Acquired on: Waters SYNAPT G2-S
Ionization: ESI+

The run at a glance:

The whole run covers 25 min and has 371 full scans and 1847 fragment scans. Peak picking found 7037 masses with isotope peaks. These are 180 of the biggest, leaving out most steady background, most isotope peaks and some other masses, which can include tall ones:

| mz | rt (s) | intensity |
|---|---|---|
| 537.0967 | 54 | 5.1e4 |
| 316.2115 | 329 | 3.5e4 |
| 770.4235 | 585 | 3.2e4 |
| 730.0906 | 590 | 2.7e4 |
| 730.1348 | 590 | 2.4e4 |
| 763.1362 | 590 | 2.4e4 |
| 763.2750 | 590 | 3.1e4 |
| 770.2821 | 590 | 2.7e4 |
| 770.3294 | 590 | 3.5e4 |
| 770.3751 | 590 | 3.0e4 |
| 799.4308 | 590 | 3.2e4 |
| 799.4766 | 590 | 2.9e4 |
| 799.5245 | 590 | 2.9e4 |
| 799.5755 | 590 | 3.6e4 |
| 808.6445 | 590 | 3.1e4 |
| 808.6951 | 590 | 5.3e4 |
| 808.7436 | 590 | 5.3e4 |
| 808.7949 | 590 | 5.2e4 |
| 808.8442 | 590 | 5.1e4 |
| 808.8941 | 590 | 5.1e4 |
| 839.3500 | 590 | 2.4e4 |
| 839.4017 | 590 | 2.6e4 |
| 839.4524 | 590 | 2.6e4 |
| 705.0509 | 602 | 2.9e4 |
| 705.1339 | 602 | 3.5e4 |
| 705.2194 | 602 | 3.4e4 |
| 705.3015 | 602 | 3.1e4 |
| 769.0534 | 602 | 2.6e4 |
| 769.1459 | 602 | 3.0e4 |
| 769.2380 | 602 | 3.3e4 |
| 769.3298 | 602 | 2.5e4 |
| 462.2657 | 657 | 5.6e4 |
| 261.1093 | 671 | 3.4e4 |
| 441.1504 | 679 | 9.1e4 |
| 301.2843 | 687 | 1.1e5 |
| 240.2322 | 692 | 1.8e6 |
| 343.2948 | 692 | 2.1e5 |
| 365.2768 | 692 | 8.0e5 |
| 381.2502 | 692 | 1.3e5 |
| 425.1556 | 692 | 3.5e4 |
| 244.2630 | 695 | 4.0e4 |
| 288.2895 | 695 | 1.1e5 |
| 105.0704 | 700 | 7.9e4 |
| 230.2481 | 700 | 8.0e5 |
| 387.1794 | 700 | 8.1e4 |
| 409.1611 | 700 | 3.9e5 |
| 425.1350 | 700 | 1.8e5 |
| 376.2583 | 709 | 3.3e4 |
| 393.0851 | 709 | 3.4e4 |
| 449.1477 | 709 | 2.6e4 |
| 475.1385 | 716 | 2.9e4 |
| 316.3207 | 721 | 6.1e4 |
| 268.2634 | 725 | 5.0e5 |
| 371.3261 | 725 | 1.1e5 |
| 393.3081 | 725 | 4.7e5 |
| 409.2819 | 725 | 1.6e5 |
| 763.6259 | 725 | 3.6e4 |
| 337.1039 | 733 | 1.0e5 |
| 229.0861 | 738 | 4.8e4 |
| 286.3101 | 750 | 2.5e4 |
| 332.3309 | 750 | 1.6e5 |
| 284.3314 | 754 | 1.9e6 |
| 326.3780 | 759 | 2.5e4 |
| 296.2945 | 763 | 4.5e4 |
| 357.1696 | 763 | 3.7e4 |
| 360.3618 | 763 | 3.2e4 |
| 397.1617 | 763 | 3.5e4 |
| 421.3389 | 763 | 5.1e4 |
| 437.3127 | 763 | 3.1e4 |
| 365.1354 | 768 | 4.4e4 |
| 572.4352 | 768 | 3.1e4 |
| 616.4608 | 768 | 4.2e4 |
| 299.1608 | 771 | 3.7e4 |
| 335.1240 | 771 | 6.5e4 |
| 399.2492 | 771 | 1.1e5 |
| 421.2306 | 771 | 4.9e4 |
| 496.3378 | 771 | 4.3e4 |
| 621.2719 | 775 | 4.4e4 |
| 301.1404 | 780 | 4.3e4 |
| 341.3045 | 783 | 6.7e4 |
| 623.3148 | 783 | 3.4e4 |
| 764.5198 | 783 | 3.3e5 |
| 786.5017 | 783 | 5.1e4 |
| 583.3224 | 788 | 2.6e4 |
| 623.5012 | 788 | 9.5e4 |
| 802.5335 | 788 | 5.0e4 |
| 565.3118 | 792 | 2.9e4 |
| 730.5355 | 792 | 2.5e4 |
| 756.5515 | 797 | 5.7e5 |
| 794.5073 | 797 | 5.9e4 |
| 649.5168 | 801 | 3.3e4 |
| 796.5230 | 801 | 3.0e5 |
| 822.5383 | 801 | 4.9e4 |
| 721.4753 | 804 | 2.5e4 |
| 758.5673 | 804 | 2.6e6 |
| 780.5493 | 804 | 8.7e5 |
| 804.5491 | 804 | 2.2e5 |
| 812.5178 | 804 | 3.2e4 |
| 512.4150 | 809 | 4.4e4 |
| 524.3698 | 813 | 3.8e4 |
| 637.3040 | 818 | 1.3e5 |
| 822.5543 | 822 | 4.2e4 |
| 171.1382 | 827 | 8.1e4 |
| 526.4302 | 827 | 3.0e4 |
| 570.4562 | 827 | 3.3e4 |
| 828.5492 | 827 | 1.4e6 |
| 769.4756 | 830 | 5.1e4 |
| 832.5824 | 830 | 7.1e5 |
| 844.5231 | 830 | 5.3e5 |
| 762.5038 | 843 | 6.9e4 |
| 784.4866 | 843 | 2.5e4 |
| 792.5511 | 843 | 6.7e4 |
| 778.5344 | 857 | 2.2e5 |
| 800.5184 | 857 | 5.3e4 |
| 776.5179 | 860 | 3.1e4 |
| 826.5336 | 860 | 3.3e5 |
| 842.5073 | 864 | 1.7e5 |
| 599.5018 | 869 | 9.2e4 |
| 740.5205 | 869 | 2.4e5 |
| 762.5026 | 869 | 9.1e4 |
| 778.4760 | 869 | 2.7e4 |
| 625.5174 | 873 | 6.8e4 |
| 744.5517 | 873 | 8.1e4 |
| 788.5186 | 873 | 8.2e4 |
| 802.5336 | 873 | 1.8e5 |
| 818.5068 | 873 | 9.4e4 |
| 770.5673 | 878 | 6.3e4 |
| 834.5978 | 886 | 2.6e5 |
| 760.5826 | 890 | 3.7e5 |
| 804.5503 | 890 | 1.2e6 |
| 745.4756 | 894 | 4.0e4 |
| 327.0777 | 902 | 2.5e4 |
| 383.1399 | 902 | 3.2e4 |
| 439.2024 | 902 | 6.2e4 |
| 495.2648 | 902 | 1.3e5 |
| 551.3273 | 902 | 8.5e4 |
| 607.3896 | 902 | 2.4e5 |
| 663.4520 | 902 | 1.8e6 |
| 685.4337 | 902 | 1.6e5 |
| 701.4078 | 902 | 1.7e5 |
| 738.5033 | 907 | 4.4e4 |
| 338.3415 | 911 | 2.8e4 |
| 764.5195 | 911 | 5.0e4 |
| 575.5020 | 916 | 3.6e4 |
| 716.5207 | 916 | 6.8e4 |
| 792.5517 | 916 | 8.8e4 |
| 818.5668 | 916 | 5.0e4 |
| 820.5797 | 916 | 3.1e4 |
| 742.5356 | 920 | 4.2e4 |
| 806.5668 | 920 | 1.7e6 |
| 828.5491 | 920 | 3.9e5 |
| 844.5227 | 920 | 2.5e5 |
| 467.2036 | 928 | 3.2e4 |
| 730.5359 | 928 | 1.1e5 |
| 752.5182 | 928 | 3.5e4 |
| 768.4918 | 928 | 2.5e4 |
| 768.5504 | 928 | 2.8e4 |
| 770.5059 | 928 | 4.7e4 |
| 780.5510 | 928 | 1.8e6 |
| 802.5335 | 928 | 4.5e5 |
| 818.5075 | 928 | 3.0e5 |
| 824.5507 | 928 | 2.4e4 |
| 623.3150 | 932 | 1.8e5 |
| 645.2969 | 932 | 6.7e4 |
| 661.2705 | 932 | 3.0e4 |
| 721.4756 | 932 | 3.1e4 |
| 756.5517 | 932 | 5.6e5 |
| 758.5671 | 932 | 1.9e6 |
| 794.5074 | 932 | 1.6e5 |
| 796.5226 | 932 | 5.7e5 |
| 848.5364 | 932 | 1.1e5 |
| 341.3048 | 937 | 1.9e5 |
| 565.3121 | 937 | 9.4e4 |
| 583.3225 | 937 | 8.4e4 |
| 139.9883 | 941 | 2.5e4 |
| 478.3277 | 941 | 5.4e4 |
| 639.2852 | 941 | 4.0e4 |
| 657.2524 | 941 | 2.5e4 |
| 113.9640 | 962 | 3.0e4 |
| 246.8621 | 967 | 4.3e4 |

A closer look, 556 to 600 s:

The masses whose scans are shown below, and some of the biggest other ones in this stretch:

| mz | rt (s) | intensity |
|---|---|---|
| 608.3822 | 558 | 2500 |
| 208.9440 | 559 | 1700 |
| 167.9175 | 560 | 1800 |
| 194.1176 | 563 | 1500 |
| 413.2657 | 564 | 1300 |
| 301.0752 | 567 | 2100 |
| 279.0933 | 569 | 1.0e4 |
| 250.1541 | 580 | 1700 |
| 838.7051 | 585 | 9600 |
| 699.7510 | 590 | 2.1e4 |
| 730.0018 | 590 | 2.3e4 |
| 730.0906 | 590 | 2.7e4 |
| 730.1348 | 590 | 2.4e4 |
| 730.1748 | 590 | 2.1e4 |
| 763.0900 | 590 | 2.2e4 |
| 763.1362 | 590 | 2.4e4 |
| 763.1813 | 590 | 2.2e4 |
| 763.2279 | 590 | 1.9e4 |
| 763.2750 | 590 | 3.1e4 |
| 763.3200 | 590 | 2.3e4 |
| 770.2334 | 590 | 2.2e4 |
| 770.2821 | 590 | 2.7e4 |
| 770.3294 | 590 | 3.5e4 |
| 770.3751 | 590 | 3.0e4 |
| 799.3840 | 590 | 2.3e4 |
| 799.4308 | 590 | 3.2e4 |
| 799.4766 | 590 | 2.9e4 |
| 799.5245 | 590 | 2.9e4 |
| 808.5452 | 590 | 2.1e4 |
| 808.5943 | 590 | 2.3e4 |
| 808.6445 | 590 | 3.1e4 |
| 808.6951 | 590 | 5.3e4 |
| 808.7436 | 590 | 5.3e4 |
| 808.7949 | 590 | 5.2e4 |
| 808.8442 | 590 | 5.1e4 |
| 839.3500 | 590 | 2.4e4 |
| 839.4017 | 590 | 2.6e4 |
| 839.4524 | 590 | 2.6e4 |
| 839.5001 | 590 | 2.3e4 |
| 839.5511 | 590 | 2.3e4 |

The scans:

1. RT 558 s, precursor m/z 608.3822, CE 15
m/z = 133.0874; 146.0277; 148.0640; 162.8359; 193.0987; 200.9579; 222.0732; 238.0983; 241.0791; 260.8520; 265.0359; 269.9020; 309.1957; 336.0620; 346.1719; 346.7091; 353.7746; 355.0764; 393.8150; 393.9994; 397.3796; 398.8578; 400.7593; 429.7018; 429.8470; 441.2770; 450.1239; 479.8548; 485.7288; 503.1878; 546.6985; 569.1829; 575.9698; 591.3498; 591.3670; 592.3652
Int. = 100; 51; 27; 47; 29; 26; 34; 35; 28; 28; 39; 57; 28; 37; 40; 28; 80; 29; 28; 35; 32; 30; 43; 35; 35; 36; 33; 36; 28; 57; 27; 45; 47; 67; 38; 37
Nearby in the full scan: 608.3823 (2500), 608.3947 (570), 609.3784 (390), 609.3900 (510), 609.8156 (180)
Tentative composition C26H58NO14+. A better scan would help confirm this. Some main peaks are unassigned, so the spectrum may be mixed.

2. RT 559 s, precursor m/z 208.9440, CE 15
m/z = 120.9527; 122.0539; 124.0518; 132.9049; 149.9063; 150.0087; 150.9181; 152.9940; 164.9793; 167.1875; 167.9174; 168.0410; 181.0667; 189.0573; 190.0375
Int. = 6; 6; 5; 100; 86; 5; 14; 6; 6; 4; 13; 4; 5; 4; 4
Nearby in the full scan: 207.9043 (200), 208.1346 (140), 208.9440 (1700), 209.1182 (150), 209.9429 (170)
Reads as inorganic or metal-containing ion.

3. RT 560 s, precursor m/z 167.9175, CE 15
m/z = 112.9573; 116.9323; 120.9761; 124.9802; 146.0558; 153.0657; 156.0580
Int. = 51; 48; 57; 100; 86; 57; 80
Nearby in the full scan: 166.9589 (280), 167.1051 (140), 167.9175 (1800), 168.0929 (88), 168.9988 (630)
Reads as inorganic or metal-containing ion. A better scan would help confirm this.

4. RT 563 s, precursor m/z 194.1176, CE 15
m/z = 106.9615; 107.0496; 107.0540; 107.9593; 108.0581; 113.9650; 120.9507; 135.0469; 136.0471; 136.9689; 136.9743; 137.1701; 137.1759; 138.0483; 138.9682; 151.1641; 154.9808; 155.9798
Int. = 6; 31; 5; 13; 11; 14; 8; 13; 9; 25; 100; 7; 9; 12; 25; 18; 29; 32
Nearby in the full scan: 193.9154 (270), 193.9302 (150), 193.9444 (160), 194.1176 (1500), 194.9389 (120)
Tentative composition C11H16NO2+. The call may need more than this one scan. Some main peaks are unassigned, so the spectrum may be mixed.

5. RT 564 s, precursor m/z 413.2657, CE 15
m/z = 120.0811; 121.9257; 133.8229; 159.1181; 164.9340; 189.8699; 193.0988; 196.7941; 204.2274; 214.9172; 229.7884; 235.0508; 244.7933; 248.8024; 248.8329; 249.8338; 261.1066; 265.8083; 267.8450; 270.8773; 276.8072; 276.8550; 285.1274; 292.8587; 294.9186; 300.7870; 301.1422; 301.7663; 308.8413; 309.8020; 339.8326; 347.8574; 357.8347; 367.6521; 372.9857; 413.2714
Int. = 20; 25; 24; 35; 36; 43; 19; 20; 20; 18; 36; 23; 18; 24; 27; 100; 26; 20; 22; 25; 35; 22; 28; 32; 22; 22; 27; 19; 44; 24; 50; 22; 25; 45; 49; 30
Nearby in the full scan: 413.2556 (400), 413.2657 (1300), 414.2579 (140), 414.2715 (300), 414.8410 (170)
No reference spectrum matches. No confident formula. The spectrum may be mixed.

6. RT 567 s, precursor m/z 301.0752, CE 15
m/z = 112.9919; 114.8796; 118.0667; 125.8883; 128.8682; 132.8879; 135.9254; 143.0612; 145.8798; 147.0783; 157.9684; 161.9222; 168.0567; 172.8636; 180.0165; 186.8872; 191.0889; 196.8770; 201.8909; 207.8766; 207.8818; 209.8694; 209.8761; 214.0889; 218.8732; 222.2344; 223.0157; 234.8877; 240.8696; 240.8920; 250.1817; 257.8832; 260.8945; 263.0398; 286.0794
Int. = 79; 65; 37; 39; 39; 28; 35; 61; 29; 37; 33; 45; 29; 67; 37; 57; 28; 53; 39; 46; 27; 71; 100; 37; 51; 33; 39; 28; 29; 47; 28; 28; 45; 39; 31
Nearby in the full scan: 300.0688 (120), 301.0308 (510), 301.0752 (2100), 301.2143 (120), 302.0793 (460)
Tentative composition C18H15NaOP+. Another ion of the same compound would help confirm this. Some main peaks are unassigned, so the spectrum may be mixed.

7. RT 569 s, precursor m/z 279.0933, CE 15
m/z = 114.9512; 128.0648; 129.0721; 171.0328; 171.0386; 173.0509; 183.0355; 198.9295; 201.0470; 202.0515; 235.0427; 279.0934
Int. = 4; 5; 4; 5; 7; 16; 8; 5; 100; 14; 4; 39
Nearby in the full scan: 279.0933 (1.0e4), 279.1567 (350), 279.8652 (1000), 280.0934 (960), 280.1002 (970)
Tentatively Triphenylphosphine oxide, O=P(c1ccccc1)(c1ccccc1)c1ccccc1 (C18H15OP, [M+H]+). Likely class: Benzene and substituted derivatives. A better scan would help confirm this.
Structure candidates for C18H15OP [M+H]+, most likely first:
  Triphenylphosphine oxide, O=P(c1ccccc1)(c1ccccc1)c1ccccc1 (0.69)
  other (0.31)
Assigned peaks:
  m/z 201.0470 C12H10OP+ loss of C6H6
  m/z 279.0934 C18H16OP+ precursor

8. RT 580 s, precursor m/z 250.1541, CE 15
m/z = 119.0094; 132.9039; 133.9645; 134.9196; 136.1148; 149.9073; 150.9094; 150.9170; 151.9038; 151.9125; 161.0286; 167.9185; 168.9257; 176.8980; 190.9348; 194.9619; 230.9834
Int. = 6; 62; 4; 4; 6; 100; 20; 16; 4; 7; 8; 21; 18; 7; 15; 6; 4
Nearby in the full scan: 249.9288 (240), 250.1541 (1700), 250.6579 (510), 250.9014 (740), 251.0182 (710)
Reads as inorganic or metal-containing ion. The spectrum may be mixed.

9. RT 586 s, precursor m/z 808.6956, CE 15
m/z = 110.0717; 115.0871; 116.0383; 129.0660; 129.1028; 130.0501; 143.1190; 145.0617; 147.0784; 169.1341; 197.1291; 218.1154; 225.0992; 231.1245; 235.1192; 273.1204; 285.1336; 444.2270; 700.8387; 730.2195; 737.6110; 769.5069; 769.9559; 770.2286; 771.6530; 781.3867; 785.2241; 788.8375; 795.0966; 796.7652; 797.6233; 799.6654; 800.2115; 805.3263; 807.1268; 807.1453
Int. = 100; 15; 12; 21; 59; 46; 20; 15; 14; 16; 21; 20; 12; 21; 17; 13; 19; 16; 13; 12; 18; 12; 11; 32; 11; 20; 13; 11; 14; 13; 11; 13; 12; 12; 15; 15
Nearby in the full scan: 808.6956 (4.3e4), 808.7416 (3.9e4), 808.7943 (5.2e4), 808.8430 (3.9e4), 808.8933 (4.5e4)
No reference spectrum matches. No confident formula. The spectrum may be mixed.

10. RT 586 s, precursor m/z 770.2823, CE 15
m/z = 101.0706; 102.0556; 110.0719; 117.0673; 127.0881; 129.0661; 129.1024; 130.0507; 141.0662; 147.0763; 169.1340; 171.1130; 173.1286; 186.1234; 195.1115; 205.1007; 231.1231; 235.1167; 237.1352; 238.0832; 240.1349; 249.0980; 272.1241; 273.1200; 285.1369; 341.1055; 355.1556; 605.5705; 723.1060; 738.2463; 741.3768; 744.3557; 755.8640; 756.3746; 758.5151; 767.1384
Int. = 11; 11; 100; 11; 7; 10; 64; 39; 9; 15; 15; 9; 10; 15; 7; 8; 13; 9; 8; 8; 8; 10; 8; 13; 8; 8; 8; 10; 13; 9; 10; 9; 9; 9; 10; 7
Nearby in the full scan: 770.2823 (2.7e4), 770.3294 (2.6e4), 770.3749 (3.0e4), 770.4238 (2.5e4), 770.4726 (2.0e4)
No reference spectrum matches. No confident formula. The spectrum may be mixed.

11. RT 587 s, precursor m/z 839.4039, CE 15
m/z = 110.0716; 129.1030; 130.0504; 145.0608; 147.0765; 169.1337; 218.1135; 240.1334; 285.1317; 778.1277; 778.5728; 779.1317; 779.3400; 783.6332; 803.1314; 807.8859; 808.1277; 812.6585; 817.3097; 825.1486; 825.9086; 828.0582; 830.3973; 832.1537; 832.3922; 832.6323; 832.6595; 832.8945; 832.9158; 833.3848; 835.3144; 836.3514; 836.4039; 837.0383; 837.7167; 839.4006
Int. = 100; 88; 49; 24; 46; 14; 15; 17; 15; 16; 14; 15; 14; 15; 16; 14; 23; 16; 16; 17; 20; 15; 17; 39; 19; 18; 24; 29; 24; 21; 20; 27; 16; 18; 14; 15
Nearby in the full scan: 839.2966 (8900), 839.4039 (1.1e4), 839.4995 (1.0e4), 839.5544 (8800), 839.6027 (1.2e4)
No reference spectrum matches. No confident formula. The spectrum may be mixed.

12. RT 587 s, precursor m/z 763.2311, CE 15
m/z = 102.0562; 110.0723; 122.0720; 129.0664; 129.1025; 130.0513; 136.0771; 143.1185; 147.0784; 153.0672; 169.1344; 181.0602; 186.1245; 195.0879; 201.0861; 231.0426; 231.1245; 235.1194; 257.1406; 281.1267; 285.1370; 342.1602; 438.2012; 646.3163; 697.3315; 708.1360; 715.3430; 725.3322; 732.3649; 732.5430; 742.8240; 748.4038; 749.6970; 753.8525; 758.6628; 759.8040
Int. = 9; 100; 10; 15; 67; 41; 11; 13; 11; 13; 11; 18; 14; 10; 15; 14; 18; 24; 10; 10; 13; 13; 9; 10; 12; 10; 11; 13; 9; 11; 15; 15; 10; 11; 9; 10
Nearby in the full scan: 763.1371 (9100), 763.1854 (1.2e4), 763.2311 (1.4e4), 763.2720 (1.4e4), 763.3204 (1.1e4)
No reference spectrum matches. No confident formula. The spectrum may be mixed.

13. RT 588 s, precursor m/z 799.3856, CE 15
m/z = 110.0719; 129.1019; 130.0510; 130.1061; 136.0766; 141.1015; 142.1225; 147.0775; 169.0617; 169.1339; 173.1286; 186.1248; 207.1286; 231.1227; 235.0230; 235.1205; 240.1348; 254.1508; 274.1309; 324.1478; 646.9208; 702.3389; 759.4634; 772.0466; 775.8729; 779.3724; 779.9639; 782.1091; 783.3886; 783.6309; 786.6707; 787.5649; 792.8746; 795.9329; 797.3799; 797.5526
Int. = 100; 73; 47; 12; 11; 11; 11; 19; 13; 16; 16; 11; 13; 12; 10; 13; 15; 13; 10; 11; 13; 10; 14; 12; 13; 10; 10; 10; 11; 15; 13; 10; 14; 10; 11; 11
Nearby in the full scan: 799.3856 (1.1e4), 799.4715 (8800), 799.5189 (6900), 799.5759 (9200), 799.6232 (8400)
Reads as multiply charged ion. Another ion of the same compound would help confirm this. The spectrum may be mixed.

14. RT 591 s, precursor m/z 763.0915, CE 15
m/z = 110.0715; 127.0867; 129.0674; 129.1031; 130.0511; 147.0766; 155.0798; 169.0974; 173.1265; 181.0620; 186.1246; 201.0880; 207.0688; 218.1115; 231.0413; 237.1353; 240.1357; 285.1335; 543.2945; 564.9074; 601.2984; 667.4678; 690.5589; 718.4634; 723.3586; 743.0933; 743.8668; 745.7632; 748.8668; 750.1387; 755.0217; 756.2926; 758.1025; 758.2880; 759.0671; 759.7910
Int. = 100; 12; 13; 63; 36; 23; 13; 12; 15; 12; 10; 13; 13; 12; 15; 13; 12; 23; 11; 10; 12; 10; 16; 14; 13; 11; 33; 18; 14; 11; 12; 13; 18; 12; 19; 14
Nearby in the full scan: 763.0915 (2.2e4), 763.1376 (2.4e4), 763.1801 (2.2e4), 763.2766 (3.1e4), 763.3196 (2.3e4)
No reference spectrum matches. No confident formula. The spectrum may be mixed.

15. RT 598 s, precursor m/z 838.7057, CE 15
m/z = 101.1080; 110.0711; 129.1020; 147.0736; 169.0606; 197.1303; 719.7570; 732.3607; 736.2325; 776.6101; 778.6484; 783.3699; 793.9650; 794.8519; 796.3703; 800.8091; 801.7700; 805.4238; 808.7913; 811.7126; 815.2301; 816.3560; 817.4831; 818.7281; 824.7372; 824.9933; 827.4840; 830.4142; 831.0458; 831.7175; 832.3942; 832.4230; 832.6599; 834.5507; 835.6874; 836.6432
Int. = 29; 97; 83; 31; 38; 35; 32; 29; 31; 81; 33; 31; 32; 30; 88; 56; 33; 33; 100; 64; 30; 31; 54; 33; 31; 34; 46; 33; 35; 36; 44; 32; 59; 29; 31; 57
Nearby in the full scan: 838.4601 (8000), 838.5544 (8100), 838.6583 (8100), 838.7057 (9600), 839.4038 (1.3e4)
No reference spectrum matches. No confident formula. The spectrum may be mixed.

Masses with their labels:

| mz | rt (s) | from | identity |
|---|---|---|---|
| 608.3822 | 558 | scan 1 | tentatively C26H58NO14+ (the spectrum may be mixed) |
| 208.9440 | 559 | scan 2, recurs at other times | probably an inorganic or metal-containing ion (perhaps background, or a peak's tail) |
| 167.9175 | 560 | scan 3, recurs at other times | probably an inorganic or metal-containing ion (perhaps background, or a peak's tail) |
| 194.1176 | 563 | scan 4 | tentatively C11H16NO2+ (the spectrum may be mixed) |
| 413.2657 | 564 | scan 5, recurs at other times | no label (perhaps background, or a peak's tail) |
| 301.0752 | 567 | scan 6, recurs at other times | tentatively C18H15NaOP+ (the spectrum may be mixed) (perhaps background, or a peak's tail) |
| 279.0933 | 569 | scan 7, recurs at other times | tentatively Triphenylphosphine oxide, C18H15OP [M+H]+, usually a lab contaminant (perhaps background, or a peak's tail) |
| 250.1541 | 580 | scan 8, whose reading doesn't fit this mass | no label |
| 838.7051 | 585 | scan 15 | no label |
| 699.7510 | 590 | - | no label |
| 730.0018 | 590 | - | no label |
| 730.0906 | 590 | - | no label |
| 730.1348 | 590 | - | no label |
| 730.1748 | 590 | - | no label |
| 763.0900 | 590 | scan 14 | no label |
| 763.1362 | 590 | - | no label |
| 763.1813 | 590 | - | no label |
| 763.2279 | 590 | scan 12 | no label |
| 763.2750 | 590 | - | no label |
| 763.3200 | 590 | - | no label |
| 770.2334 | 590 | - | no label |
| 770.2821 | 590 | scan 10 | no label |
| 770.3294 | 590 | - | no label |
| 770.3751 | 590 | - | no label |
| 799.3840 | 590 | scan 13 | probably a multiply charged ion |
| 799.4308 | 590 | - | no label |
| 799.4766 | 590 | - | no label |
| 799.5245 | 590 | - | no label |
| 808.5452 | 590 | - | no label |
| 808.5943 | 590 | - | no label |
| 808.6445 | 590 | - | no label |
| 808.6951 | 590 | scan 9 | no label |
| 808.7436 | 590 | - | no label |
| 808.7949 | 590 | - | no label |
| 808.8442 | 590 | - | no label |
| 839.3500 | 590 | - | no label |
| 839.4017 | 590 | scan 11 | no label |
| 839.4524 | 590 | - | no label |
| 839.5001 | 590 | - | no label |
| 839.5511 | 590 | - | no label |